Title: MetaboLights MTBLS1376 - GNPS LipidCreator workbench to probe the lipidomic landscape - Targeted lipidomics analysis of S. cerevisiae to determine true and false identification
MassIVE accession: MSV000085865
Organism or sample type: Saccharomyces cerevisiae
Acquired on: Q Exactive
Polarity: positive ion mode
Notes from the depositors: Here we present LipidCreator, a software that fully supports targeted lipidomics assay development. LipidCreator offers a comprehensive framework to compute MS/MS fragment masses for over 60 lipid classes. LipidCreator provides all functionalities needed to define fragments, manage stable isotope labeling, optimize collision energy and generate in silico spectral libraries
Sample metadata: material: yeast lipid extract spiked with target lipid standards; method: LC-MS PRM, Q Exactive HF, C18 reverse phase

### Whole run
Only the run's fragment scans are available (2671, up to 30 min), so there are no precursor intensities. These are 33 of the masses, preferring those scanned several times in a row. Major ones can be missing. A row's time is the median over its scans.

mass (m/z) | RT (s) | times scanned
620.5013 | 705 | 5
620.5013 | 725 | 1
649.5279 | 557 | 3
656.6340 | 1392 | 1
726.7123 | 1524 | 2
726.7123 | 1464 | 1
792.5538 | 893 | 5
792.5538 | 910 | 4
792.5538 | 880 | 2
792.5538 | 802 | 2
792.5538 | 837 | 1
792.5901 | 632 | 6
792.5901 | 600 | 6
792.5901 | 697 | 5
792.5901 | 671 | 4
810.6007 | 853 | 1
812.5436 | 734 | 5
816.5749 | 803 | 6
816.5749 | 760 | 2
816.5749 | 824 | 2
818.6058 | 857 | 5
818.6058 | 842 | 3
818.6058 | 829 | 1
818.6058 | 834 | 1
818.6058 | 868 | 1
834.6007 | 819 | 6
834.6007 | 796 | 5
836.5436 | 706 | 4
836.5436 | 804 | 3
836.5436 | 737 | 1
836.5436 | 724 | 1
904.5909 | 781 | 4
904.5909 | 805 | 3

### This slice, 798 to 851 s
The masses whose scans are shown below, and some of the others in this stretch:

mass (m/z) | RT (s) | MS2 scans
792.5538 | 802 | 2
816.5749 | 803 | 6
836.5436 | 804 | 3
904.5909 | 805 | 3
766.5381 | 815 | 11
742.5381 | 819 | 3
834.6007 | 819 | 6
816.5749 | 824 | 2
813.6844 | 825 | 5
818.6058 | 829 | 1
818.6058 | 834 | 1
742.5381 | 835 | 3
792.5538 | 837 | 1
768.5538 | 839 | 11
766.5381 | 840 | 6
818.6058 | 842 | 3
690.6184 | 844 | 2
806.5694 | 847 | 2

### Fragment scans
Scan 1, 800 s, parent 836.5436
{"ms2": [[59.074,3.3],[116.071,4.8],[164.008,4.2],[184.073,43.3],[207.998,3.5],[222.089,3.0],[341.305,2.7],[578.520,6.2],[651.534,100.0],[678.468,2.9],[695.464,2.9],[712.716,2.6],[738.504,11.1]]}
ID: phosphatidylserine; PS 40:6; C46H78NO10P; [M+H]+.
Annotated peaks:
116.071 C5H10NO2+

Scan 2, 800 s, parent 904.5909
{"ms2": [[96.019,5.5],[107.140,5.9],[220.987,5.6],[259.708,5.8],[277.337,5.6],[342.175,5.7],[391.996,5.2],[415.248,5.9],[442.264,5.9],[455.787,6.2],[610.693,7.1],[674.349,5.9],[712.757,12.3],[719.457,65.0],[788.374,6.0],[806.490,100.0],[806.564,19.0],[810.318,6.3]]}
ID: Tentative composition C47H87NO13P+.

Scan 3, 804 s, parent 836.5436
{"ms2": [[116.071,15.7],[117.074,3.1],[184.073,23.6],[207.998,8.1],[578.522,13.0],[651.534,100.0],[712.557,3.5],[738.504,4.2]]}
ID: [M+H]+ of PS 40:6, C46H78NO10P (rule-based lipid annotation). Only the total of carbons and double bonds is known.
Annotated peaks:
116.071 C5H10NO2+

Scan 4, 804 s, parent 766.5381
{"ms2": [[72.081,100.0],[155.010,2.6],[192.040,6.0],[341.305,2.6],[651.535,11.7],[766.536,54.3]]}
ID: Tentative composition C43H77NO8P+. Likely class: Glycerophospholipids. This scan alone may not settle the call.
Annotated peaks:
651.535 C39H74NO4P+•
766.536 precursor

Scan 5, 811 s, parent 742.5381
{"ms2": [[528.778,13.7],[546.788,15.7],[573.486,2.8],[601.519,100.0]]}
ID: phosphatidylethanolamine; PE 36:3; C41H76NO8P; [M+H]+.
Annotated peaks:
601.519 C39H69O4+ (loss of C2H8NO4P)

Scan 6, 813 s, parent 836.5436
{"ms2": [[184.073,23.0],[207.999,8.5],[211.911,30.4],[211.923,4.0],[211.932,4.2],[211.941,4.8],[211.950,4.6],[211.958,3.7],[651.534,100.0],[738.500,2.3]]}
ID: PS 40:6, C46H78NO10P, [M+H]+; phosphatidylserine by its class-specific fragments.

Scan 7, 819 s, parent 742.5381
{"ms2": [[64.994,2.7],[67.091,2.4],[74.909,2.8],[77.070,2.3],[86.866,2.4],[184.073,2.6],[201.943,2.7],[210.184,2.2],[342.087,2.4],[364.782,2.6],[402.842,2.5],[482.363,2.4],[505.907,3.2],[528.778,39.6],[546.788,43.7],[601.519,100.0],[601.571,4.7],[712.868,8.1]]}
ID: Level 3: PE 36:3 | C41H76NO8P | [M+H]+.
Annotated peaks:
601.519 C39H69O4+ (loss of C2H8NO4P)

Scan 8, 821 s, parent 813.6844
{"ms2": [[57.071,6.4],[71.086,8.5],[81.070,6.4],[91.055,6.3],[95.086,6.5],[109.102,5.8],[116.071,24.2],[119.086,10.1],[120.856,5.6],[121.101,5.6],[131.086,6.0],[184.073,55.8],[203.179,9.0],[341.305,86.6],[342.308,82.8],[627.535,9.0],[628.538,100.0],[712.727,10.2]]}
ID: Lipid: SM 42:2;O2 (C47H93N2O6P, [M+H]+).
Annotated peaks:
57.071 C4H9+
71.086 C5H11+
81.070 C6H9+
91.055 C7H7+
95.086 C7H11+
109.102 C8H13+
116.071 C5H10NO2+
119.086 C9H11+
121.101 C9H13+
131.086 C10H11+
184.073 C5H15NO4P+
203.179 C15H23+
341.305 C21H41O3+

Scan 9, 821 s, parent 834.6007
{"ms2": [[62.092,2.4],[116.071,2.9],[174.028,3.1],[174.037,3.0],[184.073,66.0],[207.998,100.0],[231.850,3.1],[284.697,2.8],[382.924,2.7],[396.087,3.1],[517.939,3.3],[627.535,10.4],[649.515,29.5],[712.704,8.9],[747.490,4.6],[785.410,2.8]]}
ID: Lipid: PC 40:6 (C48H84NO8P, [M+H]+).
Annotated peaks:
184.073 C5H15NO4P+
627.535 C41H71O4+

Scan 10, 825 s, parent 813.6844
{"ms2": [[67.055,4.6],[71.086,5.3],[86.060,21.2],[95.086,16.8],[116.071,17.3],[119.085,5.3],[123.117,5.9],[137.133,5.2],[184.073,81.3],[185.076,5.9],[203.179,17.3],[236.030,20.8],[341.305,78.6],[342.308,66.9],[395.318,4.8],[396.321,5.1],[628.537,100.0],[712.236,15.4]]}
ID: Level 3: SM 42:2;O2 | C47H93N2O6P | [M+H]+.
Annotated peaks:
67.055 C5H7+
71.086 C5H11+
86.060 C4H8NO+
95.086 C7H11+
116.071 C5H10NO2+
119.085 C9H11+
123.117 C9H15+
137.133 C10H17+
184.073 C5H15NO4P+
203.179 C15H23+
341.305 C21H41O3+

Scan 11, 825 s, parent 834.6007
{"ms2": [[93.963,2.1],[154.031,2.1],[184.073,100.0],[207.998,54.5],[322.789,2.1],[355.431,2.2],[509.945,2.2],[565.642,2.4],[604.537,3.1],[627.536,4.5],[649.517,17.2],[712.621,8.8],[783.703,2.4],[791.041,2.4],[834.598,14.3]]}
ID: PC 40:6, C48H84NO8P, [M+H]+; phosphatidylcholine by its class-specific fragments. Only the total of carbons and double bonds is known.
Annotated peaks:
184.073 C5H15NO4P+
627.536 C41H71O4+
649.517 C36H74O7P+ (loss of C12H11NO)
834.598 precursor

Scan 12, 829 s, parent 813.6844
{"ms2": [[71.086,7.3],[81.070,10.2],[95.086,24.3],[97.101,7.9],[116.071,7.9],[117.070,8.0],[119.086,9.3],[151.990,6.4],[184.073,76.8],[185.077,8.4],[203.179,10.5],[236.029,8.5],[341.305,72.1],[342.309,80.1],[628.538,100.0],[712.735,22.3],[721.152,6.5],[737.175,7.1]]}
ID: Fragments are those of a sphingomyelin. Mass fits SM 42:2;O2, C47H93N2O6P, as [M+H]+.
Annotated peaks:
71.086 C5H11+
81.070 C6H9+
95.086 C7H11+
97.101 C7H13+
116.071 C5H10NO2+
117.070 C9H9+
119.086 C9H11+
184.073 C5H15NO4P+
203.179 C15H23+
341.305 C21H41O3+

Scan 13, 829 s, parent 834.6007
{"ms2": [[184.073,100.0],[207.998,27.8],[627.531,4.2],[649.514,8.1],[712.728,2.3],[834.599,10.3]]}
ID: Fragments are those of a phosphatidylcholine. Mass fits PC 40:6, C48H84NO8P, as [M+H]+.
Annotated peaks:
184.073 C5H15NO4P+
834.599 precursor

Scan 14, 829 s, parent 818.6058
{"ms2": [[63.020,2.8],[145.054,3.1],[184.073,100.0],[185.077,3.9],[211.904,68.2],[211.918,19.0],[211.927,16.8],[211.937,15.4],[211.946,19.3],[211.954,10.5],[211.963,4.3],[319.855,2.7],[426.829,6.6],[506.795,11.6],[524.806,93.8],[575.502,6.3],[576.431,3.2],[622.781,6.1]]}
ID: [M+H]+ of PC O-40:7, C48H84NO7P (rule-based lipid annotation).
Annotated peaks:
184.073 C5H15NO4P+
575.502 C37H67O4+

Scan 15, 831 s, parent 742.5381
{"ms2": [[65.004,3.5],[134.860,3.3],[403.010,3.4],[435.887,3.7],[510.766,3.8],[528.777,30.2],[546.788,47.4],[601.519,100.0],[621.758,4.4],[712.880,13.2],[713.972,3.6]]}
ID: Lipid: PE 36:3 (C41H76NO8P, [M+H]+).
Annotated peaks:
601.519 C39H69O4+ (loss of C2H8NO4P)

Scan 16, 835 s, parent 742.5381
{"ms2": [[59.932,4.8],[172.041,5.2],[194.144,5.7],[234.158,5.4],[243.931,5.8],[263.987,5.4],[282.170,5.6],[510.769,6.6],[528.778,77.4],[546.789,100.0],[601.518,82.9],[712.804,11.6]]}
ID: Fragments are those of a phosphatidylethanolamine. Mass fits PE 36:3, C41H76NO8P, as [M+H]+.
Annotated peaks:
282.170 C15H24NO4+
601.518 C39H69O4+ (loss of C2H8NO4P)

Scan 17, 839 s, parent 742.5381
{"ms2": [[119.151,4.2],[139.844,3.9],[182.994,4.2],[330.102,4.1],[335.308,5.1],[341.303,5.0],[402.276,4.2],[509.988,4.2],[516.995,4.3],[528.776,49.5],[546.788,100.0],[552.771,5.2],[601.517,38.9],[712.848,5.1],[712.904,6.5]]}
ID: [M+H]+ of PE 36:3, C41H76NO8P (rule-based lipid annotation).
Annotated peaks:
402.276 C21H41NO4P+

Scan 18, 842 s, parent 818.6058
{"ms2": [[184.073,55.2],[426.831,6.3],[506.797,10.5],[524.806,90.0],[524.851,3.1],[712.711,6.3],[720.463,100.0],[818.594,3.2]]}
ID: [M+H]+ of PC O-40:7, C48H84NO7P (rule-based lipid annotation).
Annotated peaks:
184.073 C5H15NO4P+

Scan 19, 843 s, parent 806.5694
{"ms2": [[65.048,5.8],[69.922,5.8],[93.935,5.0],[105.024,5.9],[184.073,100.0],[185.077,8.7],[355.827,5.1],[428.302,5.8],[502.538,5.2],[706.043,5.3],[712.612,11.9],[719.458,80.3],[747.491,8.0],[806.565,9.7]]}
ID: Lipid: PC 38:6 (C46H80NO8P, [M+H]+).
Annotated peaks:
184.073 C5H15NO4P+
806.565 precursor

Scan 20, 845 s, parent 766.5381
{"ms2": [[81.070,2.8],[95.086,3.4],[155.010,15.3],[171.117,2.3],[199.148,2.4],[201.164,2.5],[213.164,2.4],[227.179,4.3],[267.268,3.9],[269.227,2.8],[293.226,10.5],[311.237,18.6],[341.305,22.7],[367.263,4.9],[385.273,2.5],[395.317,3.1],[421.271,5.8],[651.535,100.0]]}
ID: Tentative composition C43H77NO8P+. Likely class: Glycerophospholipids.
Annotated peaks:
155.010 C3H8O5P+
227.179 C17H23+
293.226 C22H29+
311.237 C22H31O+
341.305 C21H41O3+
367.263 C25H35O2+
421.271 C21H42O6P+
651.535 C39H74NO4P+•

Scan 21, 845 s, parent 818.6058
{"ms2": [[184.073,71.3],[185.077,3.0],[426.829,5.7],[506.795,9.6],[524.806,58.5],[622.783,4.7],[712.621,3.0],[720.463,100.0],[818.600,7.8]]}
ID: Lipid: PC O-40:7 (C48H84NO7P, [M+H]+). Sum composition; the individual chains are not resolved.
Annotated peaks:
184.073 C5H15NO4P+
818.600 precursor

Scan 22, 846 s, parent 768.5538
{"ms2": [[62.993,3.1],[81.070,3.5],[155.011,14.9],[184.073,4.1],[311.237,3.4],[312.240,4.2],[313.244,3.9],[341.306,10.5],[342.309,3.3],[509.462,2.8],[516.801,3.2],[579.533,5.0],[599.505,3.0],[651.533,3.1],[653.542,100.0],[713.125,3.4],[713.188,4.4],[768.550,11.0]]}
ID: Tentative composition C43H79NO8P+. This scan alone may not settle the call.

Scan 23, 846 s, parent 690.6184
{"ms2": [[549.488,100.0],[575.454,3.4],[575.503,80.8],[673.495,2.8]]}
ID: Reads as inorganic or metal-containing ion. This scan alone may not settle the call.

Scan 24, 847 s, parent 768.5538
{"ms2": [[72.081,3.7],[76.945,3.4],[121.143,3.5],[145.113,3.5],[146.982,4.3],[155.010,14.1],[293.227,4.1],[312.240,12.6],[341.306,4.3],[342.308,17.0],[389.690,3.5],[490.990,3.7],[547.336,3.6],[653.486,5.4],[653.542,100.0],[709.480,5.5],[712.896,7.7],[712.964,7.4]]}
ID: Ion formula C43H79NO8P+; adduct and structure open. This scan alone may not settle the call.

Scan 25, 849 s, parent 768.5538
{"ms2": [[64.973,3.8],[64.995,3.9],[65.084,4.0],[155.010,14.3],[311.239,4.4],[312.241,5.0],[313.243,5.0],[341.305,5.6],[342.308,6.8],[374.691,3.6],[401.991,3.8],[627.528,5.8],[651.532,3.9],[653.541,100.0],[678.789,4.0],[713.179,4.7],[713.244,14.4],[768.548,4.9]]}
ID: Ion formula C43H79NO8P+; adduct and structure open. This scan alone may not settle the call.

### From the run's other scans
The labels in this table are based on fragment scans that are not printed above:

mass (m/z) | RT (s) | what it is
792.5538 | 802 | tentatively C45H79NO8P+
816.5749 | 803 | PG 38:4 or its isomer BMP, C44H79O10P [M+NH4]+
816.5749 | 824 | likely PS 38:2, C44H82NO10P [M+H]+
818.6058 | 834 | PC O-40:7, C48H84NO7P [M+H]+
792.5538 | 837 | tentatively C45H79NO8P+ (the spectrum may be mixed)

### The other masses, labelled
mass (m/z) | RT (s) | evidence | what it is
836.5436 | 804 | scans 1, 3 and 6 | PS 40:6, C46H78NO10P [M+H]+
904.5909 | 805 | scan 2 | tentatively C47H87NO13P+
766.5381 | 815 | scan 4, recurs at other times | tentatively C43H77NO8P+ (perhaps background, or a peak's tail)
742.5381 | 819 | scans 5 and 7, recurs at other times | PE 36:3, C41H76NO8P [M+H]+ (perhaps background, or a peak's tail)
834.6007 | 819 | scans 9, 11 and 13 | PC 40:6, C48H84NO8P [M+H]+
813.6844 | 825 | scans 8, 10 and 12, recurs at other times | SM 42:2;O2, C47H93N2O6P [M+H]+ (perhaps background, or a peak's tail)
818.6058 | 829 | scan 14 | PC O-40:7, C48H84NO7P [M+H]+
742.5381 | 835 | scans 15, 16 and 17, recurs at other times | PE 36:3, C41H76NO8P [M+H]+ (perhaps background, or a peak's tail)
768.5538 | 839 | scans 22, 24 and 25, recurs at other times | tentatively C43H79NO8P+ (perhaps background, or a peak's tail)
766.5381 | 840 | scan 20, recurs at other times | tentatively C43H77NO8P+ (perhaps background, or a peak's tail)
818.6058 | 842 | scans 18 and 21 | PC O-40:7, C48H84NO7P [M+H]+
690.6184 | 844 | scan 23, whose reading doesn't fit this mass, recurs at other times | no label (perhaps background, or a peak's tail)
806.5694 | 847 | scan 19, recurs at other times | PC 38:6, C46H80NO8P [M+H]+ (perhaps background, or a peak's tail)